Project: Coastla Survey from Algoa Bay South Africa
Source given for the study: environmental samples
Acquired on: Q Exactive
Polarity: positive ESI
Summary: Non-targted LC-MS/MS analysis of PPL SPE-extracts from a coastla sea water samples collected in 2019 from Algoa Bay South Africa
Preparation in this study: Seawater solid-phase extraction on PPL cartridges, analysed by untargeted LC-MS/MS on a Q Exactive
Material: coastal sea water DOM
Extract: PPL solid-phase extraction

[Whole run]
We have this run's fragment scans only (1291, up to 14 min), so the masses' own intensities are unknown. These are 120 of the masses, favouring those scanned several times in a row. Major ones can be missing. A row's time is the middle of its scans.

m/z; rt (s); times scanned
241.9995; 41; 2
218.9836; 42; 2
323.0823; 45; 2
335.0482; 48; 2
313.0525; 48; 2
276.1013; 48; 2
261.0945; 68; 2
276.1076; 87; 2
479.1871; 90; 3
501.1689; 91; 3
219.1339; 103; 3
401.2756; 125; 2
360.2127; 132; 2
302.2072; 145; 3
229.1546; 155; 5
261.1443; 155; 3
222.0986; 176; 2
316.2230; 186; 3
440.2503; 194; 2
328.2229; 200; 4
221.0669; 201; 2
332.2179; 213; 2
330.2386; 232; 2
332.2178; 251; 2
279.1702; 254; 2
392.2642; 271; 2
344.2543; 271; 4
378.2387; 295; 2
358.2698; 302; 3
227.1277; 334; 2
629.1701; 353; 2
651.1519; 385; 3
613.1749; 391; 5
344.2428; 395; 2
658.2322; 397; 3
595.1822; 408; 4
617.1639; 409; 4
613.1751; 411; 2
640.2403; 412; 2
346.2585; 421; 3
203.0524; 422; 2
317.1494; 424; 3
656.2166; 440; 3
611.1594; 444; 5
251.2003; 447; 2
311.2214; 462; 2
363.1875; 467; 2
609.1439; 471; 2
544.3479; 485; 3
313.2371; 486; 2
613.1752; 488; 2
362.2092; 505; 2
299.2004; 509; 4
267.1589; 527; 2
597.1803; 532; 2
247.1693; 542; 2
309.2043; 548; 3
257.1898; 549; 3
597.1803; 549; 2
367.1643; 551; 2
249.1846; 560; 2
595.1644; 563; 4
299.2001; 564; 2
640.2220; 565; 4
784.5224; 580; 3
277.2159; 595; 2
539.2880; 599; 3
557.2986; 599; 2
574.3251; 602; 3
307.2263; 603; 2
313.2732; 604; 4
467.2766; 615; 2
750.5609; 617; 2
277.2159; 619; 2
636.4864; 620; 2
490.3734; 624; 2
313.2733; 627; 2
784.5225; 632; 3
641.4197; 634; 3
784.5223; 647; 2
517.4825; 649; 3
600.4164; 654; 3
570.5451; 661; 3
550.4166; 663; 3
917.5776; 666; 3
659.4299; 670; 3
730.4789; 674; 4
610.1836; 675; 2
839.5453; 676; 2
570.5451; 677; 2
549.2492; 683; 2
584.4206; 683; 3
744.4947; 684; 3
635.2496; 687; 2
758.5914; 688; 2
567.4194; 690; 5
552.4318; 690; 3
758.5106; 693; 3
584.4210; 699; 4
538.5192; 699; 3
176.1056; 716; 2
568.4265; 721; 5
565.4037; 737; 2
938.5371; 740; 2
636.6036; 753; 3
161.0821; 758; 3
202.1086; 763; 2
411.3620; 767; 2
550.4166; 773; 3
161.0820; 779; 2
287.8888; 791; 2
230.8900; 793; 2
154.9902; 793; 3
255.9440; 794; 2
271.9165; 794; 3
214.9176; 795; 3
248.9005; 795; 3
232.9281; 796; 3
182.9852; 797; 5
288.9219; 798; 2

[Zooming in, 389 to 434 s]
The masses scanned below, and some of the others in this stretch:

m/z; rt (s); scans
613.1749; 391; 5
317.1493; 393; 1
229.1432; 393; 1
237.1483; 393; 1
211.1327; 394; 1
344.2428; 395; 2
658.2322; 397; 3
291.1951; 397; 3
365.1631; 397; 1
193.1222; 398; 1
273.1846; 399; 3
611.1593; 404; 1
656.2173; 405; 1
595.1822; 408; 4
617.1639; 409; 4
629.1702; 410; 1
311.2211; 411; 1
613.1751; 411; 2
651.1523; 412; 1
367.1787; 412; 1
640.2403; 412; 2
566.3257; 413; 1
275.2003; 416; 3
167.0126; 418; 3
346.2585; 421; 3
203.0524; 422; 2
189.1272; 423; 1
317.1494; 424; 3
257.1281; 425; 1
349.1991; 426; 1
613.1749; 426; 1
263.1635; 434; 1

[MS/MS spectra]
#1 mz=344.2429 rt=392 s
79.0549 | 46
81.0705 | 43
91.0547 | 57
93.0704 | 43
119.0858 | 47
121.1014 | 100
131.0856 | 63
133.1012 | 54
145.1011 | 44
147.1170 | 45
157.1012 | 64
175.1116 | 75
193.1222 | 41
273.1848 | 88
Ion C18H34NO5+, likely [M+NH4]+ of C18H30O5; structure open. Estimated probability 0.93.
Fragment ions:
- 273.1848 C18H25O2+
- 175.1116 C12H15O+
- 157.1012 C12H13+
- 147.1170 C11H15+
- 145.1011 C11H13+
- 133.1012 C10H13+
- 131.0856 C10H11+
- 121.1014 C9H13+
- 119.0858 C9H11+
- 93.0704 C7H9+
- 91.0547 C7H7+
- 81.0705 C6H9+
- 79.0549 C6H7+

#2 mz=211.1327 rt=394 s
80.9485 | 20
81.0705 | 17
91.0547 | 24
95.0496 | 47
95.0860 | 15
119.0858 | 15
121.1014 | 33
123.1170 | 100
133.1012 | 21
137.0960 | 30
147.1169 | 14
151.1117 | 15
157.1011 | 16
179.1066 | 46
Ion formula C12H19O3+; adduct and structure open. Estimated probability 1.00.
Fragment ions:
- 179.1066 C11H15O2+
- 157.1011 C12H13+
- 151.1117 C10H15O+
- 147.1169 C11H15+
- 137.0960 C9H13O+
- 133.1012 C10H13+
- 123.1170 C9H15+
- 121.1014 C9H13+
- 119.0858 C9H11+
- 95.0860 C7H11+
- 95.0496 C6H7O+
- 91.0547 C7H7+
- 81.0705 C6H9+

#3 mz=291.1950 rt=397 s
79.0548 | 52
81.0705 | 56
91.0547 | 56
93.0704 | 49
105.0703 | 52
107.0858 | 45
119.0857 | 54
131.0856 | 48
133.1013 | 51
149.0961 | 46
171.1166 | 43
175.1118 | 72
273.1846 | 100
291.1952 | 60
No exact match. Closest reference: FA 18:4+1O, CCC=CCC1C(=O)C=CC1CCCCCCCC(=O)O ([M+H-H2O]+ 275.2006), shifted by +15.9949 (+O). Ion formula C18H27O3+. Likely change: an extra oxygen (hydroxylated or oxidized form). The scaffold is a hypothesis.
Fragment ions:
- 291.1952 C18H27O3+ (precursor)
- 273.1846 C18H25O2+
- 175.1118 C12H15O+
- 171.1166 C13H15+
- 149.0961 C10H13O+
- 133.1013 C10H13+
- 131.0856 C10H11+
- 119.0857 C9H11+
- 107.0858 C8H11+
- 105.0703 C8H9+
- 93.0704 C7H9+
- 91.0547 C7H7+
- 81.0705 C6H9+
- 79.0548 C6H7+

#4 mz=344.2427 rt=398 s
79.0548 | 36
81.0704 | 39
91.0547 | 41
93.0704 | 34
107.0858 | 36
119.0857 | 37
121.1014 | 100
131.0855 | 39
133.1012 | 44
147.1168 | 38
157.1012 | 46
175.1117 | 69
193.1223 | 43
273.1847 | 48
Ion C18H34NO5+, likely [M+NH4]+ of C18H30O5; structure open. Estimated probability 0.93.
Fragment ions:
- 273.1847 C18H25O2+
- 175.1117 C12H15O+
- 157.1012 C12H13+
- 147.1168 C11H15+
- 133.1012 C10H13+
- 131.0855 C10H11+
- 121.1014 C9H13+
- 119.0857 C9H11+
- 107.0858 C8H11+
- 93.0704 C7H9+
- 91.0547 C7H7+
- 81.0704 C6H9+
- 79.0548 C6H7+

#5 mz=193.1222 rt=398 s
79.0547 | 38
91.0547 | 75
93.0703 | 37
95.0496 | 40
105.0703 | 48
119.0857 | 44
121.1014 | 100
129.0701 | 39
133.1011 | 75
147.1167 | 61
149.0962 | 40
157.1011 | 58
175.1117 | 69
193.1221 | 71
Ion formula C12H17O2+; adduct and structure open. Estimated probability 1.00.
Fragment ions:
- 193.1221 C12H17O2+ (precursor)
- 175.1117 C12H15O+
- 157.1011 C12H13+
- 149.0962 C10H13O+
- 147.1167 C11H15+
- 133.1011 C10H13+
- 129.0701 C10H9+
- 121.1014 C9H13+
- 119.0857 C9H11+
- 105.0703 C8H9+
- 95.0496 C6H7O+
- 93.0703 C7H9+
- 91.0547 C7H7+
- 79.0547 C6H7+

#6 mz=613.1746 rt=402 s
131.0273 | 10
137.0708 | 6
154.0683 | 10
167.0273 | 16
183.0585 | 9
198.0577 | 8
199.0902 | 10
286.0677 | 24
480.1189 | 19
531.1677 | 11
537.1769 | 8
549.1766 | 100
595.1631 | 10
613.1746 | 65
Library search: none. Ranked ion formulas (unconfirmed): C32H29N4O7S+, score 0.21. Fragments with one fitting formula: 137.0708 C7H9N2O+.

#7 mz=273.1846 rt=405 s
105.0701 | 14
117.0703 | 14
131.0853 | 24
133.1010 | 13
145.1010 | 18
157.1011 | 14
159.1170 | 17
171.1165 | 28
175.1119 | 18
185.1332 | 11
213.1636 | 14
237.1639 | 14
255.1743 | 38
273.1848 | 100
Ion formula C18H25O2+; adduct and structure open. Estimated probability 1.00.
Fragment ions:
- 273.1848 C18H25O2+ (precursor)
- 255.1743 C18H23O+
- 237.1639 C18H21+
- 213.1636 C16H21+
- 185.1332 C14H17+
- 175.1119 C12H15O+
- 171.1165 C13H15+
- 159.1170 C12H15+
- 157.1011 C12H13+
- 145.1010 C11H13+
- 133.1010 C10H13+
- 131.0853 C10H11+
- 117.0703 C9H9+
- 105.0701 C8H9+

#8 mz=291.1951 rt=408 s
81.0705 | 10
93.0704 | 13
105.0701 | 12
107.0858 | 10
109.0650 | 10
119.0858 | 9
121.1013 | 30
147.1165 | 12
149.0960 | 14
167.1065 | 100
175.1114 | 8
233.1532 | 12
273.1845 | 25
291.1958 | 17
Ion formula C18H27O3+; adduct and structure open. Estimated probability 1.00.
Fragment ions:
- 291.1958 C18H27O3+ (precursor)
- 273.1845 C18H25O2+
- 233.1532 C15H21O2+
- 175.1114 C12H15O+
- 167.1065 C10H15O2+
- 149.0960 C10H13O+
- 147.1165 C11H15+
- 121.1013 C9H13+
- 119.0858 C9H11+
- 109.0650 C7H9O+
- 107.0858 C8H11+
- 105.0701 C8H9+
- 93.0704 C7H9+
- 81.0705 C6H9+

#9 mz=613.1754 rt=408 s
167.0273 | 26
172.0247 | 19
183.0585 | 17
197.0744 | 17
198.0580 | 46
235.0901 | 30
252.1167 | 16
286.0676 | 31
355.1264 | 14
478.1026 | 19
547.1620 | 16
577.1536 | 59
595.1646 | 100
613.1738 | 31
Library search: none. Ranked ion formulas (unconfirmed): C28H32ClF2N2O9+, score 0.32; C27H32F2N2O10P+, score 0.32. Fragments with one fitting formula: 172.0247 C6H6NO5+.

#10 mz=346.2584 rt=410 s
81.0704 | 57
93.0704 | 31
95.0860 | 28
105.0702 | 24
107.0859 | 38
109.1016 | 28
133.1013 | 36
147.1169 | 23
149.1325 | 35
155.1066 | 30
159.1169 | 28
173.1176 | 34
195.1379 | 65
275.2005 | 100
Ion C18H36NO5+, likely [M+NH4]+ of C18H32O5; structure open. Estimated probability 0.98. Likely class: Fatty Acyls.
Fragment ions:
- 275.2005 C18H27O2+
- 173.1176 C9H17O3+
- 159.1169 C12H15+
- 155.1066 C9H15O2+
- 149.1325 C11H17+
- 147.1169 C11H15+
- 133.1013 C10H13+
- 109.1016 C8H13+
- 107.0859 C8H11+
- 105.0702 C8H9+
- 95.0860 C7H11+
- 93.0704 C7H9+
- 81.0704 C6H9+

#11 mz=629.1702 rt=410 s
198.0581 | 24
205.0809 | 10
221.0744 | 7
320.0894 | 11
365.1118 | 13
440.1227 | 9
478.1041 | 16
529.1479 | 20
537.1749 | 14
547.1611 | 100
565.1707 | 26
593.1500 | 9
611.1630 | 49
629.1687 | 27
Ion C27H24F3N8O7+; neutral C27H23F3N8O7, RDBE 19; structure open.
Fragment ions:
- 629.1687 C27H24F3N8O7+ (precursor)
- 611.1630 C27H22F3N8O6+
- 593.1500 C27H20F3N8O5+
- 547.1611 C26H22FN7O6+•
- 537.1749 C26H22F3N7O3+•
- 529.1479 C26H21N6O7+
- 440.1227 C23H17F3N3O3+

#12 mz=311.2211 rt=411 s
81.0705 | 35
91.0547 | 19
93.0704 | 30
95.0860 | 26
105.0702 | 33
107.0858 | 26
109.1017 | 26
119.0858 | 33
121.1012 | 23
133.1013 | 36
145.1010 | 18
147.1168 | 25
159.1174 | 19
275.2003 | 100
Ion formula C18H31O4+; adduct and structure open. Estimated probability 1.00.
Fragment ions:
- 275.2003 C18H27O2+
- 159.1174 C12H15+
- 147.1168 C11H15+
- 145.1010 C11H13+
- 133.1013 C10H13+
- 121.1012 C9H13+
- 119.0858 C9H11+
- 109.1017 C8H13+
- 107.0858 C8H11+
- 105.0702 C8H9+
- 95.0860 C7H11+
- 93.0704 C7H9+
- 91.0547 C7H7+
- 81.0705 C6H9+

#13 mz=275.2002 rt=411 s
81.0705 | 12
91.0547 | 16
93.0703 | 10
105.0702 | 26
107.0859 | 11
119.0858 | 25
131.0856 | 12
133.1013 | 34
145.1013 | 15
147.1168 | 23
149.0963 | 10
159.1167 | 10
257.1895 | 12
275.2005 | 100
Ion formula C18H27O2+; adduct and structure open. Estimated probability 1.00. Likely class: Fatty Acyls. Possibly formed in the source.
Fragment ions:
- 275.2005 C18H27O2+ (precursor)
- 257.1895 C18H25O+
- 159.1167 C12H15+
- 149.0963 C10H13O+
- 147.1168 C11H15+
- 145.1013 C11H13+
- 133.1013 C10H13+
- 131.0856 C10H11+
- 119.0858 C9H11+
- 107.0859 C8H11+
- 105.0702 C8H9+
- 93.0703 C7H9+
- 91.0547 C7H7+
- 81.0705 C6H9+

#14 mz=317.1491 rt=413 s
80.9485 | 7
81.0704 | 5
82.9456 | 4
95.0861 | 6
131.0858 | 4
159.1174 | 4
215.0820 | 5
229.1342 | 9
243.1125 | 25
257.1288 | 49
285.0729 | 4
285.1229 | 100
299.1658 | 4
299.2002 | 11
Ion C17H21N2O4+, likely [M+H]+ of C17H20N2O4; structure open. Estimated probability 0.81.
Fragment ions:
- 285.1229 C16H17N2O3+
- 257.1288 C15H17N2O2+
- 243.1125 C14H15N2O2+
- 229.1342 C14H17N2O+
- 215.0820 C12H11N2O2+
- 95.0861 C7H11+
- 81.0704 C6H9+

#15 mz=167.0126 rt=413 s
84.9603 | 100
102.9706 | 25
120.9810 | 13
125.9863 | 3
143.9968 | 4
Likely calcium adduct ion: CaC5H7N2O2+. Estimated probability 0.89.

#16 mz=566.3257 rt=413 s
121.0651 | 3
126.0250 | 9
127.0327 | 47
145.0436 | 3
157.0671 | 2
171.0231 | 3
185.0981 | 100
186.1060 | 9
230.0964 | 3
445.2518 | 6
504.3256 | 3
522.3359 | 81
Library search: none. Ranked ion formulas (unconfirmed): C29H48N3O6S+, score 0.39. Losses from the precursor: CO2 to 522.3359.

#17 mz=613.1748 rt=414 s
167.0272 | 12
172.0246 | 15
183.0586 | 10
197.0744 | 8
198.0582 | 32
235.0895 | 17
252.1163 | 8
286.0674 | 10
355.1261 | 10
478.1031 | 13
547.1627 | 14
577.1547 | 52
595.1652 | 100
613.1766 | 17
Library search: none. Ranked ion formulas (unconfirmed): C32H29N4O7S+, score 0.27. Losses from the precursor: H2O to 595.1652, 2 H2O to 577.1547. Fragments with one fitting formula: 172.0246 C6H6NO5+.

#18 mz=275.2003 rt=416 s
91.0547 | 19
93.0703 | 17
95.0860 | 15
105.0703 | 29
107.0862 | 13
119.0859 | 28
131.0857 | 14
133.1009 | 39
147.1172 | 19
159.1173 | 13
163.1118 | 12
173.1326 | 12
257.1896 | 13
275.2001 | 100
Ion formula C18H27O2+; adduct and structure open. Estimated probability 1.00.
Fragment ions:
- 275.2001 C18H27O2+ (precursor)
- 257.1896 C18H25O+
- 173.1326 C13H17+
- 163.1118 C11H15O+
- 159.1173 C12H15+
- 147.1172 C11H15+
- 133.1009 C10H13+
- 131.0857 C10H11+
- 119.0859 C9H11+
- 107.0862 C8H11+
- 105.0703 C8H9+
- 95.0860 C7H11+
- 93.0703 C7H9+
- 91.0547 C7H7+

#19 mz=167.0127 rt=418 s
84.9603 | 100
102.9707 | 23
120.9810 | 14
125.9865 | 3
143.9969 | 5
Likely inorganic or metal-containing ion. Estimated probability 0.80.

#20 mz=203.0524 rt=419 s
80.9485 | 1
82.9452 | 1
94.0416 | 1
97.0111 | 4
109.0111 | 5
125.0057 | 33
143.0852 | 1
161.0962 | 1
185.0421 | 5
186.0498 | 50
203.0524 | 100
Tentatively Diphenylsulfoxide, [O-][S+](c1ccccc1)c1ccccc1 (C12H10OS, [M+H]+). Estimated probability 0.65. Likely class: Benzene and substituted derivatives.
Fragment ions:
- 203.0524 C12H11OS+ (precursor)
- 186.0498 C12H10S+•
- 185.0421 C12H9S+
- 125.0057 C6H5OS+
- 109.0111 C6H5S+
- 97.0111 C5H5S+
Ranked candidates for C12H10OS [M+H]+:
- Diphenylsulfoxide, [O-][S+](c1ccccc1)c1ccccc1 0.65
- not listed 0.35

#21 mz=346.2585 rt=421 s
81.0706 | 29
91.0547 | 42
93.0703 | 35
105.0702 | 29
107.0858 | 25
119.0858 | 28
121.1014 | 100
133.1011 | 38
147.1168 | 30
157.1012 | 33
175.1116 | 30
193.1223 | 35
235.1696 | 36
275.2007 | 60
Ion C18H36NO5+, likely [M+NH4]+ of C18H32O5; structure open. Estimated probability 0.94. Likely class: Fatty Acyls.
Fragment ions:
- 275.2007 C18H27O2+
- 235.1696 C15H23O2+
- 175.1116 C12H15O+
- 157.1012 C12H13+
- 147.1168 C11H15+
- 133.1011 C10H13+
- 121.1014 C9H13+
- 119.0858 C9H11+
- 107.0858 C8H11+
- 105.0702 C8H9+
- 93.0703 C7H9+
- 91.0547 C7H7+
- 81.0706 C6H9+

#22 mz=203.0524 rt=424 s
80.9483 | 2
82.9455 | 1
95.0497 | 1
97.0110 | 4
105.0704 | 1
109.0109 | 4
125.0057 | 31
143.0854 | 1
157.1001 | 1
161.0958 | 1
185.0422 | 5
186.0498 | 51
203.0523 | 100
Tentatively Diphenylsulfoxide, [O-][S+](c1ccccc1)c1ccccc1 (C12H10OS, [M+H]+). Estimated probability 0.65.
Fragment ions:
- 203.0523 C12H11OS+ (precursor)
- 186.0498 C12H10S+•
- 185.0422 C12H9S+
- 125.0057 C6H5OS+
- 109.0109 C6H5S+
- 97.0110 C5H5S+
Ranked candidates for C12H10OS [M+H]+:
- Diphenylsulfoxide, [O-][S+](c1ccccc1)c1ccccc1 0.65
- not listed 0.35

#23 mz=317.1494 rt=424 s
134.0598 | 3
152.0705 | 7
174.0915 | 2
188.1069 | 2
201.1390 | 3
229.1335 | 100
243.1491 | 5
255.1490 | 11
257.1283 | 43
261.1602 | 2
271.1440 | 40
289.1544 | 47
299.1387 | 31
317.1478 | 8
Ion C17H21N2O4+, likely [M+H]+ of C17H20N2O4; structure open. Estimated probability 0.86. Likely class: Tetrapyrroles and derivatives.
Fragment ions:
- 317.1478 C17H21N2O4+ (precursor)
- 299.1387 C17H19N2O3+
- 289.1544 C16H21N2O3+
- 271.1440 C16H19N2O2+
- 257.1283 C15H17N2O2+
- 255.1490 C16H19N2O+
- 243.1491 C15H19N2O+
- 229.1335 C14H17N2O+
- 152.0705 C8H10NO2+
Ranked candidates for C17H20N2O4 [M+H]+:
- CCC1=C(C)C(=O)NC1=Cc1[nH]c(C=O)c(CCC(=O)O)c1C (in silico) 0.11
- CCC1=C(C)C(=Cc2[nH]c(C=O)c(CCC(=O)O)c2C)NC1=O (in silico) 0.05
- not listed 0.84

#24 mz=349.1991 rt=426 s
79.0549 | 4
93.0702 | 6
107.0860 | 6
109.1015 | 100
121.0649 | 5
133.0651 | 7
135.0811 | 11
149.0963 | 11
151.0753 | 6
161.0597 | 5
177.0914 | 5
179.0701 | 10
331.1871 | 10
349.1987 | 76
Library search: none. Formula: undetermined. Fragments with one fitting formula: 149.0963 C10H13O+, 135.0811 C9H11O+, 121.0649 C8H9O+, 109.1015 C8H13+, 107.0860 C8H11+, 93.0702 C7H9+.

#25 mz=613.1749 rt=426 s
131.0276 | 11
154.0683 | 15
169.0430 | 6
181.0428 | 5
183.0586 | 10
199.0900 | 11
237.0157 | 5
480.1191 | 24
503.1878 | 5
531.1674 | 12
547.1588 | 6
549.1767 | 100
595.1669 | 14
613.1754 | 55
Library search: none. Ranked ion formulas (unconfirmed): C35H28F3N2O3S+, score 0.50. Losses from the precursor: H2O to 595.1669.

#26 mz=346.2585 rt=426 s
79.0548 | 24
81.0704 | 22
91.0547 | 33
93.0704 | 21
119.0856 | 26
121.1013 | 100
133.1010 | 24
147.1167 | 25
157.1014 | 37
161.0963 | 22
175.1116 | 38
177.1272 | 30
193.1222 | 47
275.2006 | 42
Ion C18H36NO5+, likely [M+NH4]+ of C18H32O5; structure open. Estimated probability 0.97.
Fragment ions:
- 275.2006 C18H27O2+
- 177.1272 C12H17O+
- 175.1116 C12H15O+
- 161.0963 C11H13O+
- 157.1014 C12H13+
- 147.1167 C11H15+
- 133.1010 C10H13+
- 121.1013 C9H13+
- 119.0856 C9H11+
- 93.0704 C7H9+
- 91.0547 C7H7+
- 81.0704 C6H9+
- 79.0548 C6H7+

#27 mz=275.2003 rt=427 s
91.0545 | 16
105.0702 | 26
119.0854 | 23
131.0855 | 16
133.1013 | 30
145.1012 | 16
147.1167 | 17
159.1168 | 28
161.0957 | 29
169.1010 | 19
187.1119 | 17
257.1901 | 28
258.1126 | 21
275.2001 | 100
Ion formula C18H27O2+; adduct and structure open. Estimated probability 1.00.
Fragment ions:
- 275.2001 C18H27O2+ (precursor)
- 257.1901 C18H25O+
- 187.1119 C13H15O+
- 161.0957 C11H13O+
- 159.1168 C12H15+
- 147.1167 C11H15+
- 145.1012 C11H13+
- 133.1013 C10H13+
- 131.0855 C10H11+
- 119.0854 C9H11+
- 105.0702 C8H9+
- 91.0545 C7H7+

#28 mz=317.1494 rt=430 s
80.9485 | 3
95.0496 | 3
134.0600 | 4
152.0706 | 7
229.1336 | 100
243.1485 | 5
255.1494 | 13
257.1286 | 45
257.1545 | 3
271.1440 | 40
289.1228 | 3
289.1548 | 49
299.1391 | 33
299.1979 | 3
Ion C17H21N2O4+, likely [M+H]+ of C17H20N2O4; structure open. Estimated probability 0.85. Likely class: Tetrapyrroles and derivatives.
Fragment ions:
- 299.1391 C17H19N2O3+
- 289.1548 C16H21N2O3+
- 271.1440 C16H19N2O2+
- 257.1286 C15H17N2O2+
- 255.1494 C16H19N2O+
- 229.1336 C14H17N2O+
- 152.0706 C8H10NO2+
Ranked candidates for C17H20N2O4 [M+H]+:
- CCC1=C(C)C(=O)NC1=Cc1[nH]c(C=O)c(CCC(=O)O)c1C (in silico) 0.11
- CCC1=C(C)C(=Cc2[nH]c(C=O)c(CCC(=O)O)c2C)NC1=O (in silico) 0.05
- not listed 0.84

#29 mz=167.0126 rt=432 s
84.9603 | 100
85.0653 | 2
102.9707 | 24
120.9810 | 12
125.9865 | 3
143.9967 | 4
Likely calcium adduct ion: CaC5H7N2O2+. Estimated probability 0.89.

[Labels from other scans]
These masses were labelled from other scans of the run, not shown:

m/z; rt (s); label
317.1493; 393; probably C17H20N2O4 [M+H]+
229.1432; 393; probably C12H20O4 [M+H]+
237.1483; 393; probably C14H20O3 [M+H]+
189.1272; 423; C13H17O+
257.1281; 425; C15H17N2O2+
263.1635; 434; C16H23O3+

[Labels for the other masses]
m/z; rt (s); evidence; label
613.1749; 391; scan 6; unknown
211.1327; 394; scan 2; C12H19O3+
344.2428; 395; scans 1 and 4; probably C18H30O5 [M+NH4]+
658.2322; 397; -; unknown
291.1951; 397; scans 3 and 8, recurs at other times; C18H27O3+ (perhaps background, or a peak's tail)
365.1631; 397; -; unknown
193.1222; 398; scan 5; C12H17O2+
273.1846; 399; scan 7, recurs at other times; C18H25O2+ (perhaps background, or a peak's tail)
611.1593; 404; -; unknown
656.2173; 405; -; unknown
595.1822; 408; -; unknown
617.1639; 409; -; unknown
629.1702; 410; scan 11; C27H24F3N8O7+
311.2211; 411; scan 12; C18H31O4+
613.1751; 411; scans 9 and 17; unknown
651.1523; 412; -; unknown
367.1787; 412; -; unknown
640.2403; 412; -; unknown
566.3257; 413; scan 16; unknown
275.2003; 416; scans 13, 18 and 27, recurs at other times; C18H27O2+ (perhaps background, or a peak's tail)
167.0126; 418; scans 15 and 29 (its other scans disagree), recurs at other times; probably a calcium adduct ion (perhaps background, or a peak's tail)
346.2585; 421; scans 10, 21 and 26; probably C18H32O5 [M+NH4]+
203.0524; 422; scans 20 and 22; tentatively Diphenylsulfoxide, C12H10OS [M+H]+, usually a lab contaminant
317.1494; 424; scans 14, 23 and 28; probably C17H20N2O4 [M+H]+
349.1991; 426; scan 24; unknown
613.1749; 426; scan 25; unknown